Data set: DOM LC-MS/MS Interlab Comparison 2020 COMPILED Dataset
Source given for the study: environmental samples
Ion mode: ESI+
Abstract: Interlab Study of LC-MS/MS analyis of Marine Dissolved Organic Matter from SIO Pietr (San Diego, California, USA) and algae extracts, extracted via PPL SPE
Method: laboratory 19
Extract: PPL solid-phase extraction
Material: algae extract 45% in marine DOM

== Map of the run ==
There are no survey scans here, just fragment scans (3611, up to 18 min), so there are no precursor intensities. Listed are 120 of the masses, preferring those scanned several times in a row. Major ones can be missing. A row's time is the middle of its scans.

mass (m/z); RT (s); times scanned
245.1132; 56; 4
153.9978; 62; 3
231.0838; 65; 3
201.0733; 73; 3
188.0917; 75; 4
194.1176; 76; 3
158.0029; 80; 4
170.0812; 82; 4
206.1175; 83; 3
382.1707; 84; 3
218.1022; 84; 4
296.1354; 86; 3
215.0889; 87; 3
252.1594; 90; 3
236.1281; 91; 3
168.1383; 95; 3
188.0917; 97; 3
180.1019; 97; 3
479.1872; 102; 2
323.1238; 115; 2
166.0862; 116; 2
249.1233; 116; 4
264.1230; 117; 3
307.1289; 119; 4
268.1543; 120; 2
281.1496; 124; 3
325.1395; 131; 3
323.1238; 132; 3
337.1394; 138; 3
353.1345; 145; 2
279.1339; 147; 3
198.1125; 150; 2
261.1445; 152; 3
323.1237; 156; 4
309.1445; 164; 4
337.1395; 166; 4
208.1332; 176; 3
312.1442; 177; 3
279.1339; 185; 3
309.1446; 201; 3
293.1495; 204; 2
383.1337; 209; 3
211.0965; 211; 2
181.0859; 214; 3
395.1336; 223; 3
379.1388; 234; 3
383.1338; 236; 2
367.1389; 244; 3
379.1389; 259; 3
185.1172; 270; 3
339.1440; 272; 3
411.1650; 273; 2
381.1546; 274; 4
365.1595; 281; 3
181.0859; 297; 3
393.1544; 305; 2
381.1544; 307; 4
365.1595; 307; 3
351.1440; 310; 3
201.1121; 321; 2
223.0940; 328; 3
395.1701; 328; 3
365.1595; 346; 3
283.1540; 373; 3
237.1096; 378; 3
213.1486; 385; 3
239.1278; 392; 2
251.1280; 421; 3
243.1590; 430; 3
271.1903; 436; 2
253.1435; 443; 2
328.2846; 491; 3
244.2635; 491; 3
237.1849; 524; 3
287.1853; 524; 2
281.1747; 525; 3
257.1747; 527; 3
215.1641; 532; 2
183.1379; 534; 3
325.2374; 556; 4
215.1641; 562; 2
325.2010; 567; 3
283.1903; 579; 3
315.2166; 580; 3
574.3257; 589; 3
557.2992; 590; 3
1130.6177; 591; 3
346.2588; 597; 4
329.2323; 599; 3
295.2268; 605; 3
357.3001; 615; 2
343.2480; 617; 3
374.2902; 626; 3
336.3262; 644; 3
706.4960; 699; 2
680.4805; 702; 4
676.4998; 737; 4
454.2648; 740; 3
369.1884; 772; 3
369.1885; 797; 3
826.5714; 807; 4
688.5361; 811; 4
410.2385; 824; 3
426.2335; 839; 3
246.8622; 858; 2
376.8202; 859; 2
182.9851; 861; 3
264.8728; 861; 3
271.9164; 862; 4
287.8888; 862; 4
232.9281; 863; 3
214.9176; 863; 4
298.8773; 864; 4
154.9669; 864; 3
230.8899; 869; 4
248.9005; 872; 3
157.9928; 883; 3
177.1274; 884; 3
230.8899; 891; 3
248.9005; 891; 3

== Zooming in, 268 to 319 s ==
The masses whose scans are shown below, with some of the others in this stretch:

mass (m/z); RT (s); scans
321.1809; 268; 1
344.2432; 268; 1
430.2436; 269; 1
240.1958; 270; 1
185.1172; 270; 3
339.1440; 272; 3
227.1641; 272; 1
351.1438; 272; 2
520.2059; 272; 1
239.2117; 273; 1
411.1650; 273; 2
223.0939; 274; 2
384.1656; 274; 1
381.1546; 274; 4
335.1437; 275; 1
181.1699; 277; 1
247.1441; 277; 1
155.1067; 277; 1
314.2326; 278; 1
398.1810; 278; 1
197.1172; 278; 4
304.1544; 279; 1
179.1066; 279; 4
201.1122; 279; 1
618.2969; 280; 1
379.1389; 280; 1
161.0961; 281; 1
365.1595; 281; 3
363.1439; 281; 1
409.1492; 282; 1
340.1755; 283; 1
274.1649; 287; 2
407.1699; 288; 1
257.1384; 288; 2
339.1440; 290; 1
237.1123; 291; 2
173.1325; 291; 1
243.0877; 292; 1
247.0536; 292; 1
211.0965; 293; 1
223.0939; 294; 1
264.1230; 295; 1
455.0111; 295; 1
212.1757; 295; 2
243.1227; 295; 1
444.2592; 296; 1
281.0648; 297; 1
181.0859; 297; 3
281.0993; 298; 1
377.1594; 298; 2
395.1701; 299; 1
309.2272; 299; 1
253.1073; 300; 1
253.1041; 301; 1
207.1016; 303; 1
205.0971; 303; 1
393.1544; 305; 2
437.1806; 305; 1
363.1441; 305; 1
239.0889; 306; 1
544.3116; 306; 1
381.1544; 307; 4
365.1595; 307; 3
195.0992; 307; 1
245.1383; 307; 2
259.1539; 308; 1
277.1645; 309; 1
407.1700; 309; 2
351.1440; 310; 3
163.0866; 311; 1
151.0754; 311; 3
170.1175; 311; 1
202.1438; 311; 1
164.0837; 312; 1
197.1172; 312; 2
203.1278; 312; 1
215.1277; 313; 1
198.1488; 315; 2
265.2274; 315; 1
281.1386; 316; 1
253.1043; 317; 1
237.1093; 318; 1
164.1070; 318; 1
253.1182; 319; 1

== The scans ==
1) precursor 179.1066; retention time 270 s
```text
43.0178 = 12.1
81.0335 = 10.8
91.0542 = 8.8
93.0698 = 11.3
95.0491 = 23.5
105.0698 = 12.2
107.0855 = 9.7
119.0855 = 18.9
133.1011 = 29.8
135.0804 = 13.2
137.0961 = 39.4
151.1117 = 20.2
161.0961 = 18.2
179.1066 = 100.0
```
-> Ion formula C11H15O2+; adduct and structure open. May be an in-source fragment.
Assigned peaks:
43.0178 C2H3O+
81.0335 C5H5O+ (C6H10O lost)
91.0542 C7H7+ (C4H8O2 lost)
93.0698 C7H9+ (C4H6O2 lost)
95.0491 C6H7O+ (C5H8O lost)
105.0698 C8H9+ (C3H6O2 lost)
107.0855 C8H11+ (C3H4O2 lost)
119.0855 C9H11+ (C2H4O2 lost)
133.1011 C10H13+ (CH2O2 lost)
135.0804 C9H11O+ (C2H4O lost)
151.1117 C10H15O+ (CO lost)
161.0961 C11H13O+ (H2O lost)
179.1066 precursor

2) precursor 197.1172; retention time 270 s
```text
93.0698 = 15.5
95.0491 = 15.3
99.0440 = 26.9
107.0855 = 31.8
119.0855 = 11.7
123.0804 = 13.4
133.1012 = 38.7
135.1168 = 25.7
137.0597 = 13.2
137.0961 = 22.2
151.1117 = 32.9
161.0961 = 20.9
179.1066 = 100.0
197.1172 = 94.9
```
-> Level 3: C11H16O3 | [M+H]+ | Loliolide or isomer | CC1(C)CC(O)CC2(C)OC(=O)C=C12.
Assigned peaks:
93.0698 C7H9+
95.0491 C6H7O+
99.0440 C5H7O2+ (C6H10O lost)
107.0855 C8H11+ (C3H6O3 lost)
119.0855 C9H11+ (C2H6O3 lost)
133.1012 C10H13+ (CH2O2 + H2O lost)
135.1168 C10H15+ (CH2O3 lost)
137.0597 C8H9O2+ (C3H8O lost)
151.1117 C10H15O+ (CH2O2 lost)
161.0961 C11H13O+ (2 H2O lost)
179.1066 C11H15O2+ (H2O lost)
197.1172 precursor

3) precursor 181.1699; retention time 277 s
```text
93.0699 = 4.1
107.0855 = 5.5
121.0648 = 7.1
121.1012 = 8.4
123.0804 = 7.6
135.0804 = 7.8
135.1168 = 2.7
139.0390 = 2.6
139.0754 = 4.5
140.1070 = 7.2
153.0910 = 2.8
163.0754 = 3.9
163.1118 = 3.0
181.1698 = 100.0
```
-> Tentative composition C11H21N2+.

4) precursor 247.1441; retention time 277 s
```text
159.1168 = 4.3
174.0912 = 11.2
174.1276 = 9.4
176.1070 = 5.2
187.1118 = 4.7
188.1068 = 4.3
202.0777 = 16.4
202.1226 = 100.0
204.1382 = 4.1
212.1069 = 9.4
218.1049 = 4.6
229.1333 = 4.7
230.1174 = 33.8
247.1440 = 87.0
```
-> Ion formula C14H19N2O2+; adduct and structure open.
Assigned peaks:
159.1168 C12H15+ (C2H4N2O2 lost)
174.0912 C11H12NO+ (C3H7NO lost)
174.1276 C12H16N+ (C2H3NO2 lost)
176.1070 C11H14NO+ (C3H5NO lost)
187.1118 C13H15O+ (CH4N2O lost)
188.1068 C12H14NO+ (C2H5NO lost)
202.1226 C13H16NO+ (CH3NO lost)
204.1382 C13H18NO+ (HNCO lost)
212.1069 C14H14NO+ (H2O + NH3 lost)
229.1333 C14H17N2O+ (H2O lost)
230.1174 C14H16NO2+ (NH3 lost)
247.1440 precursor

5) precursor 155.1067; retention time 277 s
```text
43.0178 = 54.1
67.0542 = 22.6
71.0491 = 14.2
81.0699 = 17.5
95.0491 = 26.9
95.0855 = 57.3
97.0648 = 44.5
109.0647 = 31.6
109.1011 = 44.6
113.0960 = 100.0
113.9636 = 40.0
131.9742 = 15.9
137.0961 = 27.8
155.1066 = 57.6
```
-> C9H15O2+; most likely C9H14O2 as [M+H]+. No structure assigned.
Assigned peaks:
43.0178 C2H3O+
67.0542 C5H7+ (C4H8O2 lost)
71.0491 C4H7O+ (C5H8O lost)
81.0699 C6H9+ (C3H6O2 lost)
95.0491 C6H7O+ (C3H8O lost)
95.0855 C7H11+ (C2H4O2 lost)
97.0648 C6H9O+ (C3H6O lost)
109.0647 C7H9O+ (C2H6O lost)
109.1011 C8H13+ (CH2O2 lost)
113.0960 C7H13O+ (C2H2O lost)
155.1066 precursor

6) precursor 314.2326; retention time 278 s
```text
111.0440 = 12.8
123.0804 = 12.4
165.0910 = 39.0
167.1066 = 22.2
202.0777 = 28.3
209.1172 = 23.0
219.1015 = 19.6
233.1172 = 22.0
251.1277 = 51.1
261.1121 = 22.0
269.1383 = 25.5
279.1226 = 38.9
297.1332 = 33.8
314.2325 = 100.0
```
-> Tentative composition C17H32NO4+.

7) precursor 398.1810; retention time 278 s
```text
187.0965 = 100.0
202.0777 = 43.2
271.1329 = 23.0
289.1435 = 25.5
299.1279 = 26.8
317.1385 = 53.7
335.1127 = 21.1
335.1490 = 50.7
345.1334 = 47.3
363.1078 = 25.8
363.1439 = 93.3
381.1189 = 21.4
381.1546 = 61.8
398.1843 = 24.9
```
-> Ion formula C19H28NO8+; adduct and structure open.
Assigned peaks:
187.0965 C9H15O4+
271.1329 C17H19O3+
289.1435 C17H21O4+
299.1279 C18H19O4+
317.1385 C18H21O5+
335.1127 C17H19O7+
335.1490 C18H23O6+ (CH5NO2 lost)
345.1334 C19H21O6+ (2 H2O + NH3 lost)
363.1439 C19H23O7+ (H2O + NH3 lost)
381.1546 C19H25O8+ (NH3 lost)
398.1843 precursor

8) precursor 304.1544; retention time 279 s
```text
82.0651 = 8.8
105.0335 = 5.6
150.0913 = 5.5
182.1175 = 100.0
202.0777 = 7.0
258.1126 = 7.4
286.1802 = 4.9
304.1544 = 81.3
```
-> C17H21NO4, [M+H]+: Cocaine or an isomer (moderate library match). COC(=O)C1C(OC(=O)c2ccccc2)CC2CCC1N2C.
Assigned peaks:
82.0651 C5H8N+
105.0335 C7H5O+
150.0913 C9H12NO+
182.1175 C10H16NO2+
304.1544 precursor

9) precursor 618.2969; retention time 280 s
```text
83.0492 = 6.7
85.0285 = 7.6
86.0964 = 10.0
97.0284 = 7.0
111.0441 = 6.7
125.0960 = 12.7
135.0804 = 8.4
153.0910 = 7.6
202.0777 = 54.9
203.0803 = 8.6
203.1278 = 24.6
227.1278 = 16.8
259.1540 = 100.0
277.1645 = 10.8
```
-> Small ions: 153.0910 C9H13O2+, 135.0804 C9H11O+, 125.0960 C8H13O+, 111.0441 C6H7O2+, 97.0284 C5H5O2+, 86.0964 C5H12N+, 85.0285 C4H5O2+, 83.0492 C5H7O+. No formula scored well. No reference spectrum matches.

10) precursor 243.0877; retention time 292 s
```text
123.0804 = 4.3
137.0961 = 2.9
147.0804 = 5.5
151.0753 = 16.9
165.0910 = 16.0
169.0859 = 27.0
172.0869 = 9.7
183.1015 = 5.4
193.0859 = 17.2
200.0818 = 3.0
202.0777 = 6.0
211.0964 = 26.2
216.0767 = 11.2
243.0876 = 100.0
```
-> Ion formula C12H11N4O2+; adduct and structure open.

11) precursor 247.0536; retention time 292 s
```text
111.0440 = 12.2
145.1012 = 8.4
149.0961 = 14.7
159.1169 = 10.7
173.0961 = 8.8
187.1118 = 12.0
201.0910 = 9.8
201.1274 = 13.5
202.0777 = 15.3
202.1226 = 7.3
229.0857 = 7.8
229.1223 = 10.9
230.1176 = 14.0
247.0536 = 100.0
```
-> No formula scored well. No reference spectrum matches.

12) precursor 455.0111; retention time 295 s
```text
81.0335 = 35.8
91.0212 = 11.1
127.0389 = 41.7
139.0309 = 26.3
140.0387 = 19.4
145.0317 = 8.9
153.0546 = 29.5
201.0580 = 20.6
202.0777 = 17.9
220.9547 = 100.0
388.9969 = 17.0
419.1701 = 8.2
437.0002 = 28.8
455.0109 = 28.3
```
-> Losses from the precursor: H2O to 437.0002. Small ions: 153.0546 C8H9O3+, 127.0389 C6H7O3+, 81.0335 C5H5O+. No formula scored well. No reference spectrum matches.

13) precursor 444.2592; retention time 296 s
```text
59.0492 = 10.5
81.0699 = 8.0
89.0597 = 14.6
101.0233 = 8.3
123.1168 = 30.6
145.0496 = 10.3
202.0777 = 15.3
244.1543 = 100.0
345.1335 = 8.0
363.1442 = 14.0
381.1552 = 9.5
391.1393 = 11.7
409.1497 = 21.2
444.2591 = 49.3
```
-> Tentative composition C22H38NO8+. This spectrum alone may not be enough to confirm it.
Assigned peaks:
59.0492 C3H7O+
81.0699 C6H9+
89.0597 C4H9O2+
101.0233 C4H5O3+
145.0496 C6H9O4+
244.1543 C12H22NO4+
444.2591 precursor

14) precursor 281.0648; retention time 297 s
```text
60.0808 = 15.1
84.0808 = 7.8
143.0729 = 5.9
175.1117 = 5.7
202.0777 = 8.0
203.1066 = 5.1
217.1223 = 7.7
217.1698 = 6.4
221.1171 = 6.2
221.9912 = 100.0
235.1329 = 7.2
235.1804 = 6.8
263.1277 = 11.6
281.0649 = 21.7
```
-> C13H18BrN2+; most likely C13H18BrN2 as [M]+. No structure assigned.
Assigned peaks:
60.0808 C3H10N+
84.0808 C5H10N+
221.9912 C10H9BrN+ (C3H9N lost)
281.0649 precursor
Structure candidates for C13H18BrN2 [M]+, most likely first:
2-(5-bromo-1H-indol-3-yl)ethyl-trimethylazanium, C[N+](C)(C)CCc1c[nH]c2ccc(Br)cc12, p=13%
C[N+](C)(C)CCc1c[nH]c2cc(Br)ccc12 (in silico), p=5%
none of these, p=82%

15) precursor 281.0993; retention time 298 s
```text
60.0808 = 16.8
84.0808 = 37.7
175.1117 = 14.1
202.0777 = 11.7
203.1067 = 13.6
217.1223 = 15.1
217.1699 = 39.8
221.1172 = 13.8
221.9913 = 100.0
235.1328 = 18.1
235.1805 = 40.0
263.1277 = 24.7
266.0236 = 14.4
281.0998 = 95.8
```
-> Small ions: 84.0808 C5H10N+, 60.0808 C3H10N+. Commonly read as 84.0808 (lysine or pipecolate immonium), though other structures fit. No formula scored well. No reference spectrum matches.

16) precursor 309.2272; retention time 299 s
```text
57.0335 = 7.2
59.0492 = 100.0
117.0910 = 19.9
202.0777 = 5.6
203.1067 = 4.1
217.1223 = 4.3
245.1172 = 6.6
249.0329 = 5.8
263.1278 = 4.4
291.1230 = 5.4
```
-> C15H33O6+; most likely C15H32O6 as [M+H]+. No structure assigned. A better scan would help confirm this.
Assigned peaks:
57.0335 C3H5O+
59.0492 C3H7O+
117.0910 C6H13O2+
Structure candidates for C15H32O6 [M+H]+, most likely first:
PPG (5), CC(O)COC(C)COC(C)COC(C)COC(C)CO, p=22%
none of these, p=78%

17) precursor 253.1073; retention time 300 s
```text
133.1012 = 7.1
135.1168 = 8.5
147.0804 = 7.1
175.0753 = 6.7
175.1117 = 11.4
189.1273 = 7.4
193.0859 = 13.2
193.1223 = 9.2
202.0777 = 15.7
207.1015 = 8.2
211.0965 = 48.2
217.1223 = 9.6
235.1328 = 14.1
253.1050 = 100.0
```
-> Losses from the precursor: C2H2O to 211.0965, CH2O2 to 207.1015, C2H4O2 to 193.0859. Small ions: 135.1168 C10H15+, 133.1012 C10H13+. No formula scored well. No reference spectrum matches.

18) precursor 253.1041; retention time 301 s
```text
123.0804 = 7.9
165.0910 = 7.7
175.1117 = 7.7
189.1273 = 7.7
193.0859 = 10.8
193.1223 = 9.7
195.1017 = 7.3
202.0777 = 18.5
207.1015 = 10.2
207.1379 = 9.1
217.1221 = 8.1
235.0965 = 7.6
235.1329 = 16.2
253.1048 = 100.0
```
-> Tentative composition C11H18NaO5+. A better scan would help confirm this.
Assigned peaks:
165.0910 C10H13O2+
193.0859 C11H13O3+
195.1017 C11H15O3+
253.1048 precursor

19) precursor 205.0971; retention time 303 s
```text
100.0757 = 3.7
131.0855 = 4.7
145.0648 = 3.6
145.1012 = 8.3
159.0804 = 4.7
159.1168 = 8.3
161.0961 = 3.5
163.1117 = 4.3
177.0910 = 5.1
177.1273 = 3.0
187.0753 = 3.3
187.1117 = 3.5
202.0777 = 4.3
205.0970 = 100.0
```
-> C11H13N2O2+; most likely C11H12N2O2 as [M+H]+. No structure assigned.

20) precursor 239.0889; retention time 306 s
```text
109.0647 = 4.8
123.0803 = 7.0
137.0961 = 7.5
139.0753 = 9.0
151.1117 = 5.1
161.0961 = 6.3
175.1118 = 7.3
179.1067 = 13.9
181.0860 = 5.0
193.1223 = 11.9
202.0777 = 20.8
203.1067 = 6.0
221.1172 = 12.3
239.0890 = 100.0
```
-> Tentative composition C10H16NaO5+.
Assigned peaks:
109.0647 C7H9O+
139.0753 C8H11O2+
181.0860 C10H13O3+
239.0890 precursor

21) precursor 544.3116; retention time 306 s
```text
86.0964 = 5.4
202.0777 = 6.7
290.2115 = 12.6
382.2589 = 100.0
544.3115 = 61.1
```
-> Tentative composition C27H46NO10+.
Assigned peaks:
86.0964 C5H12N+
290.2115 C18H28NO2+
382.2589 C21H36NO5+
544.3115 precursor

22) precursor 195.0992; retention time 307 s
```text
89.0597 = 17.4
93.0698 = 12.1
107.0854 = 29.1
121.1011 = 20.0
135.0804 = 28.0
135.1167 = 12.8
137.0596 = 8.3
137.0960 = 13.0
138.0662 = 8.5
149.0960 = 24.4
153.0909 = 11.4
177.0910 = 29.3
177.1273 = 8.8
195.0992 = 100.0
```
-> Tentative composition C9H16NaO3+.
Assigned peaks:
89.0597 C4H9O2+
93.0698 C7H9+
107.0854 C8H11+
135.0804 C9H11O+
153.0909 C9H13O2+
195.0992 precursor

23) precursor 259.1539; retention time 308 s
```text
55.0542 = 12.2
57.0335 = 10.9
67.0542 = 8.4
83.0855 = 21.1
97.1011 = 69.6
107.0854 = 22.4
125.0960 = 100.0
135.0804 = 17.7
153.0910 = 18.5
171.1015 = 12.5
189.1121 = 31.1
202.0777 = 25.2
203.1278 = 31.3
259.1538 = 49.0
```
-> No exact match. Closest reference: Diethyl 2-methyl-3-oxosuccinate, CCOC(=O)C(=O)C(C)C(=O)OCC ([M+H]+ 203.0914), shifted by +56.0626 (+C4H8). 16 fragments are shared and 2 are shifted. So [M+H]+ of C13H22O5. The link is tentative.
Assigned peaks:
55.0542 C4H7+
57.0335 C3H5O+
67.0542 C5H7+
83.0855 C6H11+
97.1011 C7H13+
107.0854 C8H11+
125.0960 C8H13O+
135.0804 C9H11O+
153.0910 C9H13O2+
203.1278 C10H19O4+ (C3H4O lost)
259.1538 precursor

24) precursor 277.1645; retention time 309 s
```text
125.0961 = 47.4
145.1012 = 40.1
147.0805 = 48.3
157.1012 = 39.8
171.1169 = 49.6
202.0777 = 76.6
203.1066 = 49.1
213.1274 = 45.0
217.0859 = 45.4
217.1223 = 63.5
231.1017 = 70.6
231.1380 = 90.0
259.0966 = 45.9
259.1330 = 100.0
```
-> Ion formula C13H25O6+; adduct and structure open. A better scan would help confirm this.

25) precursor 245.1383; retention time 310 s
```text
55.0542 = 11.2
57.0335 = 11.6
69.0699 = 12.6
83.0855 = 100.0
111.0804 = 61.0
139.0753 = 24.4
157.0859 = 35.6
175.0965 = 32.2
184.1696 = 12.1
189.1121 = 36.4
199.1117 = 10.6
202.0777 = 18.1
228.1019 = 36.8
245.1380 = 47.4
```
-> Losses from the precursor: C6H10O5 to 83.0855. Small ions: 157.0859 C8H13O3+, 139.0753 C8H11O2+, 111.0804 C7H11O+, 83.0855 C6H11+, 69.0699 C5H9+, 57.0335 C3H5O+, 55.0542 C4H7+. No formula scored well. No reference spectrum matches.

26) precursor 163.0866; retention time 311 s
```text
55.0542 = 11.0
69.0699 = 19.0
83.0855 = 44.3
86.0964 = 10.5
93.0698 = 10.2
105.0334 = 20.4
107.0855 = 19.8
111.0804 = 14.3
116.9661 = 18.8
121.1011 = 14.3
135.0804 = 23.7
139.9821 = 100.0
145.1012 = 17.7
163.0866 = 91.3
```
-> Tentative composition C9H11N2O+.

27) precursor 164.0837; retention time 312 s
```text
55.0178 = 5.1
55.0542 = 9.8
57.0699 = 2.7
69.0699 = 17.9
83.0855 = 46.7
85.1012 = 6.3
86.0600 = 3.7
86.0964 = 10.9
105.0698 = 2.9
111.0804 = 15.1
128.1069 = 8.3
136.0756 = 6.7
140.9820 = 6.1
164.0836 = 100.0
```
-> Losses from the precursor: HCl to 128.1069. Small ions: 136.0756 C8H10NO+, 128.1069 C7H14NO+, 111.0804 C7H11O+, 105.0698 C8H9+, 86.0964 C5H12N+, 86.0600 C4H8NO+, 85.1012 C6H13+, 83.0855 C6H11+, 69.0699 C5H9+, 57.0699 C4H9+, 55.0542 C4H7+, 55.0178 C3H3O+. Commonly read as 86.0964 (leucine or isoleucine immonium), though other structures fit. No formula scored well. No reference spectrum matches.

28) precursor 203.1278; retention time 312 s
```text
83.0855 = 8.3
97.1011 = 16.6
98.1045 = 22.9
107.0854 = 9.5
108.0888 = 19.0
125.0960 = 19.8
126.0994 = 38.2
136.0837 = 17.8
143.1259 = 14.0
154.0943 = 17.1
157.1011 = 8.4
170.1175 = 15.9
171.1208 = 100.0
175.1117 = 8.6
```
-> Ion formula C10H19O4+; adduct and structure open. Much of the strong signal is not assigned to this ion.

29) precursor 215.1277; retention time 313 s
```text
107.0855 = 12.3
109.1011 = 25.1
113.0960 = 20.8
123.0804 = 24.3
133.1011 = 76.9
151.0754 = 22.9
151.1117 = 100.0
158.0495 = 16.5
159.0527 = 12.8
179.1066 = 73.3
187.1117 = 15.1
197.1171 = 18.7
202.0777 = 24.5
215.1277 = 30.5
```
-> Tentatively the lipid FA 11:2;O2 (C11H18O4, [M+H]+).
Assigned peaks:
107.0855 C8H11+
109.1011 C8H13+
113.0960 C7H13O+
133.1011 C10H13+
151.0754 C9H11O2+
151.1117 C10H15O+ (CH2O2 + H2O lost)
179.1066 C11H15O2+ (2 H2O lost)
197.1171 C11H17O3+ (H2O lost)
215.1277 precursor

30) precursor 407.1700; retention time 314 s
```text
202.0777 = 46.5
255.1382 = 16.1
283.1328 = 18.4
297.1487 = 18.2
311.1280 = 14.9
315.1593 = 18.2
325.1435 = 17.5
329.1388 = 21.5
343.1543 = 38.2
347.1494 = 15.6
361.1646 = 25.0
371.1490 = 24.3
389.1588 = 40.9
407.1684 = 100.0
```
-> C21H27O8+; most likely C21H26O8 as [M+H]+. No structure assigned.
Assigned peaks:
255.1382 C17H19O2+
283.1328 C18H19O3+
297.1487 C19H21O3+
311.1280 C19H19O4+
315.1593 C19H23O4+ (C2H4O4 lost)
325.1435 C20H21O4+
329.1388 C19H21O5+ (C2H6O3 lost)
343.1543 C20H23O5+ (CH2O2 + H2O lost)
347.1494 C19H23O6+ (C2H4O2 lost)
361.1646 C20H25O6+ (CH2O2 lost)
371.1490 C21H23O6+ (2 H2O lost)
389.1588 C21H25O7+ (H2O lost)
407.1684 precursor

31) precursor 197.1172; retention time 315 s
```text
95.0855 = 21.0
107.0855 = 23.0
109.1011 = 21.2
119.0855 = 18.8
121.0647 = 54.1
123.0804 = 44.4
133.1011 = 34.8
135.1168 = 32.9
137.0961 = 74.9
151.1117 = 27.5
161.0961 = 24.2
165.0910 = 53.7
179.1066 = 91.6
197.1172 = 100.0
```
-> Ion formula C11H17O3+; adduct and structure open.
Assigned peaks:
95.0855 C7H11+
107.0855 C8H11+ (C3H6O3 lost)
109.1011 C8H13+ (C3H4O3 lost)
119.0855 C9H11+ (C2H6O3 lost)
121.0647 C8H9O+ (C3H8O2 lost)
133.1011 C10H13+ (CH2O2 + H2O lost)
135.1168 C10H15+ (CH2O3 lost)
151.1117 C10H15O+ (CH2O2 lost)
161.0961 C11H13O+ (2 H2O lost)
165.0910 C10H13O2+ (CH4O lost)
179.1066 C11H15O2+ (H2O lost)
197.1172 precursor

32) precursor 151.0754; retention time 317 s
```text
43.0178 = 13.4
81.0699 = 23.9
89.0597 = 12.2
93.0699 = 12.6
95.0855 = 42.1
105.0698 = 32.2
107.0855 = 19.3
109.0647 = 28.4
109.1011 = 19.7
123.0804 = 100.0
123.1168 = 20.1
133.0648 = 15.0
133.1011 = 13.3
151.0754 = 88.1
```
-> Ion formula C9H11O2+; adduct and structure open.
Assigned peaks:
43.0178 C2H3O+
81.0699 C6H9+ (C3H2O2 lost)
93.0699 C7H9+ (C2H2O2 lost)
95.0855 C7H11+ (C2O2 lost)
105.0698 C8H9+ (CH2O2 lost)
107.0855 C8H11+ (CO2 lost)
109.0647 C7H9O+ (C2H2O lost)
133.0648 C9H9O+ (H2O lost)
151.0754 precursor

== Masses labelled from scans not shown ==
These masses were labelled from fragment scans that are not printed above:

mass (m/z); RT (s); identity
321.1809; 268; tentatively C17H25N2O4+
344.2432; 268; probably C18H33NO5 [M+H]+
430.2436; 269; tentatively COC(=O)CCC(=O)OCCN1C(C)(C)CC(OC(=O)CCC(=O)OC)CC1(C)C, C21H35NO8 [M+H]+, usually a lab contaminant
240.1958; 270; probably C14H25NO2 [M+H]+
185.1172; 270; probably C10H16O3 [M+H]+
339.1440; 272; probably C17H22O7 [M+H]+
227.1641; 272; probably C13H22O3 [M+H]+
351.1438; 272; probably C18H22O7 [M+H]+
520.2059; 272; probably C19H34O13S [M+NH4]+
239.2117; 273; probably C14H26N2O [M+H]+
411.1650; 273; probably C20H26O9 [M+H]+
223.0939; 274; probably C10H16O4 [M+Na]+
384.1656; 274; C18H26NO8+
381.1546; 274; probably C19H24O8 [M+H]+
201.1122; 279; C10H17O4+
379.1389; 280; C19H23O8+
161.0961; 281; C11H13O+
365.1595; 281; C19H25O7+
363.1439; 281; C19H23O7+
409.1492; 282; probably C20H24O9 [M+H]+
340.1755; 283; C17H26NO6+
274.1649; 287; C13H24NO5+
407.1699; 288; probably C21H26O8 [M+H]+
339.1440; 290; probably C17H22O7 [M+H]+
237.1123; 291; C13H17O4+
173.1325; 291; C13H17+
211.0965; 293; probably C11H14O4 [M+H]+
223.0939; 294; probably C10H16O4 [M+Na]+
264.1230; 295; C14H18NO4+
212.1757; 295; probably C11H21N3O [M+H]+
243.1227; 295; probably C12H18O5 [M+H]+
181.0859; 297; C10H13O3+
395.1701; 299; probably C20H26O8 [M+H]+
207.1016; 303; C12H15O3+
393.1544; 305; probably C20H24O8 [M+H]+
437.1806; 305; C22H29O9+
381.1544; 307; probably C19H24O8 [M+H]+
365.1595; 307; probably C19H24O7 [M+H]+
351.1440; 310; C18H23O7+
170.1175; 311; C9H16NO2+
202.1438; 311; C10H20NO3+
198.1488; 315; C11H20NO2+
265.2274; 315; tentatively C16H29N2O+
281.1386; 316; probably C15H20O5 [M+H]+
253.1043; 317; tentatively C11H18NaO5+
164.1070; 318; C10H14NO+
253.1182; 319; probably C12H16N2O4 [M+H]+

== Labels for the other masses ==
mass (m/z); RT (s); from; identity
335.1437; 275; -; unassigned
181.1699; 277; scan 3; tentatively C11H21N2+
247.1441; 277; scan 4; C14H19N2O2+
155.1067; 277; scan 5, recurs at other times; probably C9H14O2 [M+H]+ (perhaps background, or a peak's tail)
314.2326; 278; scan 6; tentatively C17H32NO4+
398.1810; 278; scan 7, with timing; probably [M+NH4]+ of the molecule that gives 381.1546 (C19H24O8)
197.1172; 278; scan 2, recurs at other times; tentatively Loliolide or an isomer, C11H16O3 [M+H]+ (perhaps background, or a peak's tail)
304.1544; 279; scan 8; tentatively Cocaine or an isomer, C17H21NO4 [M+H]+
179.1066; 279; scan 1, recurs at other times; C11H15O2+ (perhaps background, or a peak's tail)
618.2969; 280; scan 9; unassigned
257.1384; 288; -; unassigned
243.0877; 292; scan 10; probably C12H11N4O2+
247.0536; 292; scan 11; unassigned
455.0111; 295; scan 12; unassigned
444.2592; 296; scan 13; tentatively C22H38NO8+
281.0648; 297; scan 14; probably C13H18BrN2 [M]+
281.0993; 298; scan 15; unassigned
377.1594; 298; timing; probably [M+H-H2O]+ of the molecule that gives 395.1701 (C20H26O8)
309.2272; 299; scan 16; probably C15H32O6 [M+H]+
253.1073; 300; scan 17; unassigned
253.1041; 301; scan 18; tentatively C11H18NaO5+
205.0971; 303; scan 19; probably C11H12N2O2 [M+H]+
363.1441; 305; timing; probably [M+H-H2O]+ of the molecule that gives 381.1544 (C19H24O8)
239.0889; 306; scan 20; tentatively C10H16NaO5+
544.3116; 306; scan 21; tentatively C27H46NO10+
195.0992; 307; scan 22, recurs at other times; tentatively C9H16NaO3+ (perhaps background, or a peak's tail)
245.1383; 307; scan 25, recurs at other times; unassigned (perhaps background, or a peak's tail)
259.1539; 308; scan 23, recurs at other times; probably C13H22O5 [M+H]+ (perhaps background, or a peak's tail)
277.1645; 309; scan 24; probably C13H25O6+
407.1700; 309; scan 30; probably C21H26O8 [M+H]+
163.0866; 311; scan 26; tentatively C9H11N2O+
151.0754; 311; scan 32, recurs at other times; C9H11O2+ (perhaps background, or a peak's tail)
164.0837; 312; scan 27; unassigned
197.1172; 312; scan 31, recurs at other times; C11H17O3+ (perhaps background, or a peak's tail)
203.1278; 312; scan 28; probably C10H19O4+ (the spectrum may be mixed)
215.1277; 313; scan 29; tentatively FA 11:2;O2, C11H18O4 [M+H]+
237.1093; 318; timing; probably [M+Na]+ of the molecule that gives 215.1277 (tentatively FA 11:2;O2)

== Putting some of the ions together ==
- At 274 s, 2 masses probably come from one molecule, C19H24O8: 381.1546 [M+H]+ and 398.1810 [M+NH4]+.
- At 299 s, 2 masses probably come from one molecule, C20H26O8: 395.1701 [M+H]+ and 377.1594 [M+H-H2O]+.
- At 307 s, 2 masses probably come from one molecule, C19H24O8: 381.1544 [M+H]+ and 363.1441 [M+H-H2O]+.
- At 313 s, 2 masses probably come from one molecule, tentatively FA 11:2;O2 (C11H18O4): 215.1277 [M+H]+ and 237.1093 [M+Na]+.